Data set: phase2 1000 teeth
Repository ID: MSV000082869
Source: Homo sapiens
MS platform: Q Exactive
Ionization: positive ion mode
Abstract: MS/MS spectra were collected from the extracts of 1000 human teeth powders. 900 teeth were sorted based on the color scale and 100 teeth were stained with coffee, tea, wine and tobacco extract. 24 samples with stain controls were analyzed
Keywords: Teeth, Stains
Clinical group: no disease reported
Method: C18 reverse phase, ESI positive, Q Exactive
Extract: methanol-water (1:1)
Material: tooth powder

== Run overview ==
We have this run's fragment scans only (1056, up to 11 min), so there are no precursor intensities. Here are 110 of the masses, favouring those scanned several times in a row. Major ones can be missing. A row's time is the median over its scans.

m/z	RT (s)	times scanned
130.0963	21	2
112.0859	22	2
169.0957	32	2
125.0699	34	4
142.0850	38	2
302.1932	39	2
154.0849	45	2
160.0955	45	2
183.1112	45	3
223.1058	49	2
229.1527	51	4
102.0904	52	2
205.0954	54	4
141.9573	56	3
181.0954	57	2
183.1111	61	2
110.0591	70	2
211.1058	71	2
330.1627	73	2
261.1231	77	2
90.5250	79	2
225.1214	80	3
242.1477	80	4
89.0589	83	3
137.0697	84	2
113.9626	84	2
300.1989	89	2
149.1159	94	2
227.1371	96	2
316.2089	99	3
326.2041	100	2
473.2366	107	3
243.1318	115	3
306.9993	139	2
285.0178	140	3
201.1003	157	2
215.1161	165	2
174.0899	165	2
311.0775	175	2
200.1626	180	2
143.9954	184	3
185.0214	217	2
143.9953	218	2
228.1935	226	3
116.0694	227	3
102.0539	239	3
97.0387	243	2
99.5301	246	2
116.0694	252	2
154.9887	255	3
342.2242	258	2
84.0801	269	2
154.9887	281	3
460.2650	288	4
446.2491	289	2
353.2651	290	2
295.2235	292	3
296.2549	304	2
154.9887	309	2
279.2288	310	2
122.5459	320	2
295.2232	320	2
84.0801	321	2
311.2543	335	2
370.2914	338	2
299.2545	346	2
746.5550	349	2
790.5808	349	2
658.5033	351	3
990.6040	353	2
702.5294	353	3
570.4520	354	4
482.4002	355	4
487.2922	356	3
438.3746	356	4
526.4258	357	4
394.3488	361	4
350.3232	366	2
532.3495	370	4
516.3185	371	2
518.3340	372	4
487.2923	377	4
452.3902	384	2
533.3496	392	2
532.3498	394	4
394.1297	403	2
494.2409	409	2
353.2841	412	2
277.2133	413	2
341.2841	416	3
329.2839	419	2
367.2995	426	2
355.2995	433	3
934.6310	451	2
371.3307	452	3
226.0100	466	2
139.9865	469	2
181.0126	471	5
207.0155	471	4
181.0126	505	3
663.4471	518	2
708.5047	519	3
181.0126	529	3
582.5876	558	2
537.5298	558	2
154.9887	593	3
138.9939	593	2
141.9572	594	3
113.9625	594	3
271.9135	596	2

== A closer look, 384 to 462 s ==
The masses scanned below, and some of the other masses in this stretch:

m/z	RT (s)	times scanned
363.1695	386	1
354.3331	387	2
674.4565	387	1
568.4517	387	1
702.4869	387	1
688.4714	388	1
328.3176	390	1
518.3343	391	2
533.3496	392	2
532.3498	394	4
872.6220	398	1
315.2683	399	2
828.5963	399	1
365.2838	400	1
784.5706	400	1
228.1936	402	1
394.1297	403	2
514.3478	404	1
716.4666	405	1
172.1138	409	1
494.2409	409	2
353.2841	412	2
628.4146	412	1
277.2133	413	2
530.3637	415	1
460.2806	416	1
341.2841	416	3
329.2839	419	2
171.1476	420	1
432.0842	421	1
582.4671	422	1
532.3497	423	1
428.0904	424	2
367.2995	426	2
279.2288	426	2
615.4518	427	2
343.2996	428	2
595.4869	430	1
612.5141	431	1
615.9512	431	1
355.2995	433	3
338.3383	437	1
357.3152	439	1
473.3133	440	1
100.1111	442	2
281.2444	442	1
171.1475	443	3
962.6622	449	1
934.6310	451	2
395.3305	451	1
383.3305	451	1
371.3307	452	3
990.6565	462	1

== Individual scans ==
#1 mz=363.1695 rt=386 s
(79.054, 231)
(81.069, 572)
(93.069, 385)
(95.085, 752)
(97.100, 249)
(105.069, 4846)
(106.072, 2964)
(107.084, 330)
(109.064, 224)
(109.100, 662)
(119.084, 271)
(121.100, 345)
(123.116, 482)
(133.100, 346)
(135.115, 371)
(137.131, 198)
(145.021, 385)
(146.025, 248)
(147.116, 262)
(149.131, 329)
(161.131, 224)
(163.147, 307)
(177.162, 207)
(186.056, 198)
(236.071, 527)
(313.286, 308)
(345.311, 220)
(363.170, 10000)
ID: Small ions: 163.147 C12H19+, 149.131 C11H17+, 147.116 C11H15+, 135.115 C10H15+, 133.100 C10H13+, 123.116 C9H15+, 121.100 C9H13+, 119.084 C9H11+, 109.100 C8H13+, 107.084 C8H11+, 105.069 C8H9+, 97.100 C7H13+, 95.085 C7H11+, 93.069 C7H9+, 81.069 C6H9+. Formula: undetermined. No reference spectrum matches.

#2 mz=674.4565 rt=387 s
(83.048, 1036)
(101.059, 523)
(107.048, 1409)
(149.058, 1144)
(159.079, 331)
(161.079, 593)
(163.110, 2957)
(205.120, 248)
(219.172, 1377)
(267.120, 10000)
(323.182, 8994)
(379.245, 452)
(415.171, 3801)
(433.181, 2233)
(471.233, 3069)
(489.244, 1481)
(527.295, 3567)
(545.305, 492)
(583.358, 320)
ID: Likely CC(C)(C)c1cc(CCC(=O)OCC(CO)(CO)COC(=O)CCc2cc(C(C)(C)C)c(O)c(C(C)(C)C)c2)cc(C(C)(C)C)c1O (C39H60O8, [M+NH4]+).
Assigned peaks: 83.048: C5H7O+; 101.059: C5H9O2+; 107.048: C7H7O+ hydroxybenzyl; 149.058: C9H9O2+; 161.079: C7H13O4+; 163.110: C11H15O+; 219.172: C15H23O+ (*Cc1cc(C(C)(C)C)c(O)c(C(C)(C)C)c1); 267.120: C14H19O5+; 323.182: C18H27O5+; 379.245: C22H35O5+; 433.181: C23H29O8+; 489.244: C27H37O8+; 545.305: C31H45O8+
Structure candidates for C39H60O8 [M+NH4]+, most likely first: CC(C)(C)c1cc(CCC(=O)OCC(CO)(CO)COC(=O)CCc2cc(C(C)(C)C)c(O)c(C(C)(C)C)c2)cc(C(C)(C)C)c1O (0.77); none of these (0.23)

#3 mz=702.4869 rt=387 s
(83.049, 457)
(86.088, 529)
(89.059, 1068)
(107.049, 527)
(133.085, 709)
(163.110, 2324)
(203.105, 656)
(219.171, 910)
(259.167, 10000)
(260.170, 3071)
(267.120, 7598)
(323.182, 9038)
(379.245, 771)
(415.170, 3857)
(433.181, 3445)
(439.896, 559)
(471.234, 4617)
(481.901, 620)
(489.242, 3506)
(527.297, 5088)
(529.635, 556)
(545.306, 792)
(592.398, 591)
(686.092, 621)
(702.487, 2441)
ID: [M+NH4]+ of C41H64O8; a weak lead is COCC(COC)(COC(=O)CCc1cc(C(C)(C)C)c(O)c(C(C)(C)C)c1)COC(=O)CCc1cc(C(C)(C)C)c(O)c(C(C)(C)C)c1 or something close to it.
Assigned peaks: 83.049: C5H7O+; 107.049: C7H7O+; 163.110: C11H15O+; 203.105: C13H15O2+; 259.167: C17H23O2+; 267.120: C14H19O5+; 323.182: C18H27O5+; 379.245: C22H35O5+; 433.181: C23H29O8+; 489.242: C27H37O8+; 545.306: C31H45O8+; 702.487: C41H68NO8+ (precursor)

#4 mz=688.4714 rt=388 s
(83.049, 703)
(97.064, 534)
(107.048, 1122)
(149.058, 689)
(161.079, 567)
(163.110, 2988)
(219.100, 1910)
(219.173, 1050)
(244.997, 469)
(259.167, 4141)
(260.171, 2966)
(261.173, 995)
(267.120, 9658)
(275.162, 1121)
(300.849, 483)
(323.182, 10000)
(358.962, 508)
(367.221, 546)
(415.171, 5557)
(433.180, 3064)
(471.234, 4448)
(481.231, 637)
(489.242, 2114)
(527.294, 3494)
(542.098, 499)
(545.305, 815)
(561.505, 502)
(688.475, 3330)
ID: C40H66NO8+; most likely C40H62O8 as [M+NH4]+. No structure assigned. Class: Benzene and substituted derivatives.
Assigned peaks: 83.049: C5H7O+; 97.064: C6H9O+; 107.048: C7H7O+; 149.058: C9H9O2+; 161.079: C7H13O4+; 163.110: C11H15O+; 219.100: C13H15O3+; 219.173: C15H23O+; 259.167: C17H23O2+; 267.120: C14H19O5+; 275.162: C17H23O3+; 323.182: C18H27O5+; 433.180: C23H29O8+; 489.242: C27H37O8+; 545.305: C31H45O8+; 688.475: C40H66NO8+ (precursor)

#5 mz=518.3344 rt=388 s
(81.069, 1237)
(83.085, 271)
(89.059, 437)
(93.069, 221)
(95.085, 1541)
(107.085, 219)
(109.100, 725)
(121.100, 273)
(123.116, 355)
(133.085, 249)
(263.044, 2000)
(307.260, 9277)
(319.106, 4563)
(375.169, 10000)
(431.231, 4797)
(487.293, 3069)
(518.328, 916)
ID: Mass differences fit CH5N to 487.293. Small ions: 109.100 C8H13+, 95.085 C7H11+, 81.069 C6H9+. Tentative formulas, best first: C30H49NO4P+, score 0.28. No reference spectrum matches.

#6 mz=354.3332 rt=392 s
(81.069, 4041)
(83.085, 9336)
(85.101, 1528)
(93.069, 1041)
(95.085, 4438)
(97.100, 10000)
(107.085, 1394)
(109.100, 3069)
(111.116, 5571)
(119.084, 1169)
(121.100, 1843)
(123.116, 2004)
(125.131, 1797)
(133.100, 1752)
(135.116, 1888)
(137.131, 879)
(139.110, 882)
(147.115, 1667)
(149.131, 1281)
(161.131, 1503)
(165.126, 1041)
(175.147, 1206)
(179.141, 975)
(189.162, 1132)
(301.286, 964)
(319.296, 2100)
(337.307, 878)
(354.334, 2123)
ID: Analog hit: a known compound | NCCCCCCCCCCCCCCCC(=O)C1CCCCC1 | [M+H]+ | delta +15.9949 | +O. 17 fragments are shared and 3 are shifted. Ion C22H44NO2+, neutral C22H43NO2. Treat the relationship as a lead only.
Assigned peaks: 81.069: C6H9+; 83.085: C6H11+; 85.101: C6H13+; 93.069: C7H9+; 95.085: C7H11+; 97.100: C7H13+; 107.085: C8H11+; 109.100: C8H13+; 111.116: C8H15+; 121.100: C9H13+; 123.116: C9H15+; 125.131: C9H17+; 135.116: C10H15+; 139.110: C9H15O+; 149.131: C11H17+; 165.126: C11H17O+; 179.141: C12H19O+; 319.296: C22H39O+ (H2O + NH3 lost); 337.307: C22H41O2+ (NH3 lost); 354.334: C22H44NO2+ (precursor)

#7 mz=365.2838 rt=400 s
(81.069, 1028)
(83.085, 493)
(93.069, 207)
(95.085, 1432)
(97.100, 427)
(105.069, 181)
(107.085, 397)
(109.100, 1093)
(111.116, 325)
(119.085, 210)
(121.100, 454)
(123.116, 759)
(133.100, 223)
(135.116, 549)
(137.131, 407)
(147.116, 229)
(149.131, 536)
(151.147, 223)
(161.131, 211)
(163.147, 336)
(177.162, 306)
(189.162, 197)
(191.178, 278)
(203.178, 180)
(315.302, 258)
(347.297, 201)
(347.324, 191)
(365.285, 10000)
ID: Tentative formulas, best first: C23H41OS+, score 0.50. Assuming C23H41OS+: assigned product ions: 315.302 C23H39+, 203.178 C15H23+, 191.178 C14H23+, 189.162 C14H21+, 177.162 C13H21+, 163.147 C12H19+, 161.131 C12H17+, 151.147 C11H19+, 149.131 C11H17+, 147.116 C11H15+, 137.131 C10H17+, 135.116 C10H15+, 133.100 C10H13+, 123.116 C9H15+, 121.100 C9H13+, 119.085 C9H11+, 111.116 C8H15+, 109.100 C8H13+, 107.085 C8H11+, 105.069 C8H9+, 97.100 C7H13+, 95.085 C7H11+, 93.069 C7H9+, 83.085 C6H11+, 81.069 C6H9+. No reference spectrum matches.

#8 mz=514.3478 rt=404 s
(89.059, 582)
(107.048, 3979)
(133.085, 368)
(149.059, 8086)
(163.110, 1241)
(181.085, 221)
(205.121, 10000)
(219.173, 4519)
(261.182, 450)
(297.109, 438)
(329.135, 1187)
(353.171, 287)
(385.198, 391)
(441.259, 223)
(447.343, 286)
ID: The ion is C31H48NO5+.
Assigned peaks: 107.048: C7H7O+; 149.059: C9H9O2+; 163.110: C11H15O+; 205.121: C13H17O2+; 219.173: C15H23O+; 261.182: C17H25O2+; 329.135: C19H21O5+

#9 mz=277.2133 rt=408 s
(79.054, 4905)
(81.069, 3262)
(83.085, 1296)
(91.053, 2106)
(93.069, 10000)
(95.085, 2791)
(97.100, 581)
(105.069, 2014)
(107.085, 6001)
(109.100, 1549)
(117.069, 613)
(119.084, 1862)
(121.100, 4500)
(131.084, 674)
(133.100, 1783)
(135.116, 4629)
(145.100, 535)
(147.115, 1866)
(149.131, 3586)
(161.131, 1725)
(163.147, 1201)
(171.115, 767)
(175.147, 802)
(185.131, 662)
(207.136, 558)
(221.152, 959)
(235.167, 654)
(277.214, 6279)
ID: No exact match. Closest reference: FA 17:2;O ([M+H-H2O]+ 265.2162), shifted by +12.0000 (+C). 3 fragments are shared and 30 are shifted. Ion formula C18H29O2+. Treat the relationship as a lead only.
Assigned peaks: 79.054: C6H7+; 81.069: C6H9+; 83.085: C6H11+; 91.053: C7H7+; 93.069: C7H9+; 95.085: C7H11+; 97.100: C7H13+; 105.069: C8H9+; 107.085: C8H11+; 109.100: C8H13+; 117.069: C9H9+; 119.084: C9H11+; 121.100: C9H13+; 131.084: C10H11+; 133.100: C10H13+; 135.116: C10H15+; 145.100: C11H13+; 147.115: C11H15+; 149.131: C11H17+; 161.131: C12H17+; 163.147: C12H19+; 175.147: C13H19+; 207.136: C13H19O2+ (C5H10 lost); 277.214: C18H29O2+ (precursor)

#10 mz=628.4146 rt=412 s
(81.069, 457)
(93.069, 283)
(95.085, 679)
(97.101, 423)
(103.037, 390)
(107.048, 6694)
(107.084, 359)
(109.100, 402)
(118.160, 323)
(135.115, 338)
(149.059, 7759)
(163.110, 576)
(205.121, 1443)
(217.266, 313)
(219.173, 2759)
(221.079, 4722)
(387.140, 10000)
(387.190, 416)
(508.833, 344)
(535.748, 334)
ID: C37H58NO7+; most likely C37H54O7 as [M+NH4]+. No structure assigned.
Assigned peaks: 81.069: C6H9+; 95.085: C7H11+; 97.101: C7H13+; 107.048: C7H7O+; 109.100: C8H13+; 149.059: C9H9O2+; 163.110: C11H15O+; 205.121: C13H17O2+; 219.173: C15H23O+; 221.079: C12H13O4+; 387.140: C21H23O7+
Structure candidates for C37H54O7 [M+NH4]+, most likely first: CC(C)(C)c1cc(CCC(=O)OCC(=O)COC(=O)CCc2cc(C(C)(C)C)c(O)c(C(C)(C)C)c2)cc(C(C)(C)C)c1O (in silico) (0.14); CC(C)(C)c1cc(CCC(=O)OCCC(=O)OC(=O)CCc2cc(C(C)(C)C)c(O)c(C(C)(C)C)c2)cc(C(C)(C)C)c1O (in silico) (0.04); none of these (0.82)

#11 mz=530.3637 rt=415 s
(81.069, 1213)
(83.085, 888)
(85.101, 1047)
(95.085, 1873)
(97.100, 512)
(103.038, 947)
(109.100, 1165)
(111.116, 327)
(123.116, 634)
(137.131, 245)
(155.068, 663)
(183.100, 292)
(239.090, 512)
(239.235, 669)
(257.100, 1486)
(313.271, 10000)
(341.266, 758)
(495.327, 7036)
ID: C28H52NO8+; most likely C28H48O8 as [M+NH4]+. No structure assigned.
Assigned peaks: 81.069: C6H9+; 83.085: C6H11+; 85.101: C6H13+; 95.085: C7H11+; 97.100: C7H13+; 103.038: C4H7O3+; 109.100: C8H13+; 123.116: C9H15+; 155.068: C8H11O3+; 239.090: C12H15O5+; 239.235: C16H31O+; 257.100: C12H17O6+; 313.271: C19H37O3+; 341.266: C20H37O4+; 495.327: C28H47O7+ (H2O + NH3 lost)

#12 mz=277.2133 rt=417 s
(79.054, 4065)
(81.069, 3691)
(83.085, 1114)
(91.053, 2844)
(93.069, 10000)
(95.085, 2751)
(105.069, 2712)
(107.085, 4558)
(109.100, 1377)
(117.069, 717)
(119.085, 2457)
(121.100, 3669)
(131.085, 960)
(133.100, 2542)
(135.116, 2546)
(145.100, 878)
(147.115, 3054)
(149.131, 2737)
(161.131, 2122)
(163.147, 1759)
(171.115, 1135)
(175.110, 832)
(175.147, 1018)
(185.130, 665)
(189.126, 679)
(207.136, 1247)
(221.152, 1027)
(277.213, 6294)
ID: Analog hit: FA 17:2;O | [M+H-H2O]+ | delta +12.0000 | +C. 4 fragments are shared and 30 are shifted. Ion formula C18H29O2+. The scaffold is a hypothesis.
Assigned peaks: 79.054: C6H7+; 81.069: C6H9+; 83.085: C6H11+; 91.053: C7H7+; 93.069: C7H9+; 95.085: C7H11+; 105.069: C8H9+; 107.085: C8H11+; 109.100: C8H13+; 117.069: C9H9+; 119.085: C9H11+; 121.100: C9H13+; 131.085: C10H11+; 133.100: C10H13+; 135.116: C10H15+; 145.100: C11H13+; 147.115: C11H15+; 149.131: C11H17+; 161.131: C12H17+; 163.147: C12H19+; 175.110: C12H15O+; 175.147: C13H19+; 189.126: C13H17O+ (C5H12O lost); 207.136: C13H19O2+ (C5H10 lost); 277.213: C18H29O2+ (precursor)

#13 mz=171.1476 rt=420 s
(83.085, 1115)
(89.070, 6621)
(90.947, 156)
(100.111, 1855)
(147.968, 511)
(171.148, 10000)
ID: C9H19N2O+; most likely C9H18N2O as [M+H]+. No structure assigned.
Assigned peaks: 83.085: C6H11+ (C3H8N2O lost); 89.070: C3H9N2O+ (C6H10 lost); 100.111: C6H14N+ (C3H5NO lost); 171.148: C9H19N2O+ (precursor)
Structure candidates for C9H18N2O [M+H]+, most likely first: 1-Cyclohexyl-3-ethylurea, CCNC(=O)NC1CCCCC1 (0.24); 2-amino-N-cyclohexylpropanamide, CC(N)C(=O)NC1CCCCC1 (0.07); none of these (0.69)

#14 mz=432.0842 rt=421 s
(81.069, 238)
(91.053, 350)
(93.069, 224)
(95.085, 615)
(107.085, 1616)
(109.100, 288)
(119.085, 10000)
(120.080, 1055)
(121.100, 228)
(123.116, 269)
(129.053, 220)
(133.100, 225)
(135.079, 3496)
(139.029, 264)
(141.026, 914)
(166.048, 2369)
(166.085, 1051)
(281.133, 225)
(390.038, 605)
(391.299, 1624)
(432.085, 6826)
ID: Small ions: 135.079 C9H11O+, 120.080 C8H10N+, 119.085 C9H11+, 107.085 C8H11+, 95.085 C7H11+. Tentative formulas, best first: C18H23ClNO7S+, score 0.14. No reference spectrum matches.

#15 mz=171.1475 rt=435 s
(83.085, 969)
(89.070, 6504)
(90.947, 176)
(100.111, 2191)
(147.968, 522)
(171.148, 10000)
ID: C9H19N2O+; most likely C9H18N2O as [M+H]+. No structure assigned.
Assigned peaks: 83.085: C6H11+ (C3H8N2O lost); 89.070: C3H9N2O+ (C6H10 lost); 100.111: C6H14N+ (C3H5NO lost); 171.148: C9H19N2O+ (precursor)
Structure candidates for C9H18N2O [M+H]+, most likely first: 1-Cyclohexyl-3-ethylurea, CCNC(=O)NC1CCCCC1 (0.24); 2-amino-N-cyclohexylpropanamide, CC(N)C(=O)NC1CCCCC1 (0.07); none of these (0.69)

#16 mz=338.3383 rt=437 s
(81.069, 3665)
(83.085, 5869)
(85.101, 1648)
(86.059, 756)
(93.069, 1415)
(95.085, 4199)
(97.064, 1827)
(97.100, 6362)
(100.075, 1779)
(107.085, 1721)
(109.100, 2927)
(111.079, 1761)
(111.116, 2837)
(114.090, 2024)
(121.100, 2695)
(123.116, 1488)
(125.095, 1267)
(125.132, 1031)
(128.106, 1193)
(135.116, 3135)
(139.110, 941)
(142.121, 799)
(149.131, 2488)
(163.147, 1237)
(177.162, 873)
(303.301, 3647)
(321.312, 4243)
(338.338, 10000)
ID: The ion is C22H44NO+.
Assigned peaks: 81.069: C6H9+; 83.085: C6H11+; 85.101: C6H13+; 86.059: C4H8NO+; 93.069: C7H9+; 95.085: C7H11+; 97.064: C6H9O+; 97.100: C7H13+; 100.075: C5H10NO+; 107.085: C8H11+; 109.100: C8H13+; 111.079: C7H11O+; 111.116: C8H15+; 114.090: C6H12NO+; 121.100: C9H13+; 123.116: C9H15+; 125.095: C8H13O+; 125.132: C9H17+; 128.106: C7H14NO+; 135.116: C10H15+; 139.110: C9H15O+; 142.121: C8H16NO+; 149.131: C11H17+; 163.147: C12H19+; 177.162: C13H21+; 303.301: C22H39+ (H2O + NH3 lost); 321.312: C22H41O+ (NH3 lost); 338.338: C22H44NO+ (precursor)

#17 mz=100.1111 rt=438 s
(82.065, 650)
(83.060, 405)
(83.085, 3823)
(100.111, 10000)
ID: The ion is C6H14N+.
Assigned peaks: 83.085: C6H11+ (NH3 lost); 100.111: C6H14N+ (precursor)

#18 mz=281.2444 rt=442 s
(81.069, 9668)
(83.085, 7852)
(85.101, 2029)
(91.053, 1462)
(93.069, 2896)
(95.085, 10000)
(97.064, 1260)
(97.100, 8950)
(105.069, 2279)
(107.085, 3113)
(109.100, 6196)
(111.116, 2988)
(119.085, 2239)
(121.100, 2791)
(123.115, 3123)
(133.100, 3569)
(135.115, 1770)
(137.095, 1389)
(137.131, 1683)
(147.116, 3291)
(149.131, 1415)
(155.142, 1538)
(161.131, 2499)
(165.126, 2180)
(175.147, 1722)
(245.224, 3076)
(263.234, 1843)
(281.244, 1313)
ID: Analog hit: 16-hydroxypalmitic acid | O=C(O)CCCCCCCCCCCCCCCO | [M+H-H2O]+ | delta +26.0157 | +C2H2. 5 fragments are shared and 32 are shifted. That gives C18H33O2+. Most simply C2H2 more (two carbons and a double bond), position undetermined.
Assigned peaks: 81.069: C6H9+; 83.085: C6H11+; 85.101: C6H13+; 91.053: C7H7+; 93.069: C7H9+; 95.085: C7H11+; 97.064: C6H9O+; 97.100: C7H13+; 105.069: C8H9+; 107.085: C8H11+; 109.100: C8H13+; 111.116: C8H15+; 119.085: C9H11+; 121.100: C9H13+; 123.115: C9H15+; 133.100: C10H13+; 135.115: C10H15+; 137.095: C9H13O+; 137.131: C10H17+; 147.116: C11H15+; 149.131: C11H17+; 165.126: C11H17O+; 245.224: C18H29+ (2 H2O lost); 263.234: C18H31O+ (H2O lost); 281.244: C18H33O2+ (precursor)

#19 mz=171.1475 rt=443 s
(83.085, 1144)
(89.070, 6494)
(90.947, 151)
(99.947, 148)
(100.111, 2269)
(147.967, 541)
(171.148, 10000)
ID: C9H19N2O+; most likely C9H18N2O as [M+H]+. No structure assigned.
Assigned peaks: 83.085: C6H11+ (C3H8N2O lost); 89.070: C3H9N2O+ (C6H10 lost); 100.111: C6H14N+ (C3H5NO lost); 171.148: C9H19N2O+ (precursor)
Structure candidates for C9H18N2O [M+H]+, most likely first: 1-Cyclohexyl-3-ethylurea, CCNC(=O)NC1CCCCC1 (0.24); 2-amino-N-cyclohexylpropanamide, CC(N)C(=O)NC1CCCCC1 (0.07); none of these (0.69)

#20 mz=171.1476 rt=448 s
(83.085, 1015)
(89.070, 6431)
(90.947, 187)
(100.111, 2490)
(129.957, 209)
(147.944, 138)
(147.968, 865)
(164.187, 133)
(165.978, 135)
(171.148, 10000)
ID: C9H19N2O+; most likely C9H18N2O as [M+H]+. No structure assigned.
Assigned peaks: 83.085: C6H11+ (C3H8N2O lost); 89.070: C3H9N2O+ (C6H10 lost); 100.111: C6H14N+ (C3H5NO lost); 171.148: C9H19N2O+ (precursor)
Structure candidates for C9H18N2O [M+H]+, most likely first: 1-Cyclohexyl-3-ethylurea, CCNC(=O)NC1CCCCC1 (0.24); 2-amino-N-cyclohexylpropanamide, CC(N)C(=O)NC1CCCCC1 (0.07); none of these (0.69)

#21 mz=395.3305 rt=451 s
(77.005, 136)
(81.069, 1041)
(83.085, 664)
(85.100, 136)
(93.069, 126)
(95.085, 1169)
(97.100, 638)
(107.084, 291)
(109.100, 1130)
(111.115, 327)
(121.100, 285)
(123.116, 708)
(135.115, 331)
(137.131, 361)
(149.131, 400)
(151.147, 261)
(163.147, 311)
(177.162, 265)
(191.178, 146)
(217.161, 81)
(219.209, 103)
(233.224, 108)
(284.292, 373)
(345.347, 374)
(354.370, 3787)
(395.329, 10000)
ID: Small ions: 163.147 C12H19+, 151.147 C11H19+, 149.131 C11H17+, 137.131 C10H17+, 135.115 C10H15+, 123.116 C9H15+, 121.100 C9H13+, 111.115 C8H15+, 109.100 C8H13+, 107.084 C8H11+, 97.100 C7H13+, 95.085 C7H11+, 83.085 C6H11+, 81.069 C6H9+. Formula: undetermined. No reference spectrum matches.

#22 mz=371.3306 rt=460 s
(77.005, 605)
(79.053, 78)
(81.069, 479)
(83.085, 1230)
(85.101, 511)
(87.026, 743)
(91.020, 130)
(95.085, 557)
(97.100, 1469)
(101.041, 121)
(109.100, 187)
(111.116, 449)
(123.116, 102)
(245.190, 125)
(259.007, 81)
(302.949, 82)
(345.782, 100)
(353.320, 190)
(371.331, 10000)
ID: Tentative composition C23H47OS+.
Assigned peaks: 77.005: C2H5OS+; 79.053: C6H7+; 81.069: C6H9+; 83.085: C6H11+; 85.101: C6H13+; 87.026: C4H7S+; 91.020: C3H7OS+; 95.085: C7H11+; 97.100: C7H13+; 101.041: C5H9S+; 109.100: C8H13+; 111.116: C8H15+; 123.116: C9H15+; 353.320: C23H45S+ (H2O lost); 371.331: C23H47OS+ (precursor)

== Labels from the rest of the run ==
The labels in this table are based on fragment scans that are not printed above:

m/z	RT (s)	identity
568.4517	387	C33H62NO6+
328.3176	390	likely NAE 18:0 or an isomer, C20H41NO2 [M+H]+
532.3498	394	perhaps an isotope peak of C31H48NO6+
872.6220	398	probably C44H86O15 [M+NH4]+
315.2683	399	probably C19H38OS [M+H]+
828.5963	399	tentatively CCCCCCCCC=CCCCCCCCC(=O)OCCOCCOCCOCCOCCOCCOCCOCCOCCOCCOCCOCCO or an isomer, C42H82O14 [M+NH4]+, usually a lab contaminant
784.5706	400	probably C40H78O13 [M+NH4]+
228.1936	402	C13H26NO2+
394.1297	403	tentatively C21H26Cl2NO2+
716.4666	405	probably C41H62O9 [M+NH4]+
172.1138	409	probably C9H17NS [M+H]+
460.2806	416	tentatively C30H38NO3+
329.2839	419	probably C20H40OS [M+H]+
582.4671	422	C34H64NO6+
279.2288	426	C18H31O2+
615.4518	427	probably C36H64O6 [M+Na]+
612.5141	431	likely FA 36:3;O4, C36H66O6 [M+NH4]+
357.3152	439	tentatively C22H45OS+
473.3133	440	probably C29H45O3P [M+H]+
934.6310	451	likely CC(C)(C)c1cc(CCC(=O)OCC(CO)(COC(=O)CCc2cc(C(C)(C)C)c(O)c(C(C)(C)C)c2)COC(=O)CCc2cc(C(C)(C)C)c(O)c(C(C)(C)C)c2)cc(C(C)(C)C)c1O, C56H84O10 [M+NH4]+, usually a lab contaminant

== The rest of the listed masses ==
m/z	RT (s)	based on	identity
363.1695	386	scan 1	not assigned
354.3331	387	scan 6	probably C22H43NO2 [M+H]+
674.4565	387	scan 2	likely CC(C)(C)c1cc(CCC(=O)OCC(CO)(CO)COC(=O)CCc2cc(C(C)(C)C)c(O)c(C(C)(C)C)c2)cc(C(C)(C)C)c1O, C39H60O8 [M+NH4]+, usually a lab contaminant
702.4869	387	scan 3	tentatively COCC(COC)(COC(=O)CCc1cc(C(C)(C)C)c(O)c(C(C)(C)C)c1)COC(=O)CCc1cc(C(C)(C)C)c(O)c(C(C)(C)C)c1 or an isomer, C41H64O8 [M+NH4]+, usually a lab contaminant
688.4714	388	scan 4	probably C40H62O8 [M+NH4]+
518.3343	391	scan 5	not assigned
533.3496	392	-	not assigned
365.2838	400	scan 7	not assigned
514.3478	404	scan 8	C31H48NO5+
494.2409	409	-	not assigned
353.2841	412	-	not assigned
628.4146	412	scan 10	probably C37H54O7 [M+NH4]+
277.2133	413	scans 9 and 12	C18H29O2+
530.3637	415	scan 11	probably C28H48O8 [M+NH4]+
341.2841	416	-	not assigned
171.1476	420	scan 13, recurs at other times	probably C9H18N2O [M+H]+ (perhaps background, or a peak's tail)
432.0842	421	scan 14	not assigned
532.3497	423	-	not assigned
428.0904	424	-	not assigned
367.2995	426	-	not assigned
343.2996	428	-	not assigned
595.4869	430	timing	probably [M+H]+ of the molecule that gives 612.5141 (likely FA 36:3;O4)
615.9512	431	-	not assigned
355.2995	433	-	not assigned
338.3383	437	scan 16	C22H44NO+
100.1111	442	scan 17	C6H14N+
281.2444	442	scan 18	C18H33O2+
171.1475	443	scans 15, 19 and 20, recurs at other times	probably C9H18N2O [M+H]+ (perhaps background, or a peak's tail)
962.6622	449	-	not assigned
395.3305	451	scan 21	not assigned
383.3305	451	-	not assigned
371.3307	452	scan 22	tentatively C23H47OS+
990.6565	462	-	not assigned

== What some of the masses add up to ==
- At 431 s, 2 masses probably come from one molecule, likely FA 36:3;O4 (C36H66O6): 612.5141 [M+NH4]+ and 595.4869 [M+H]+.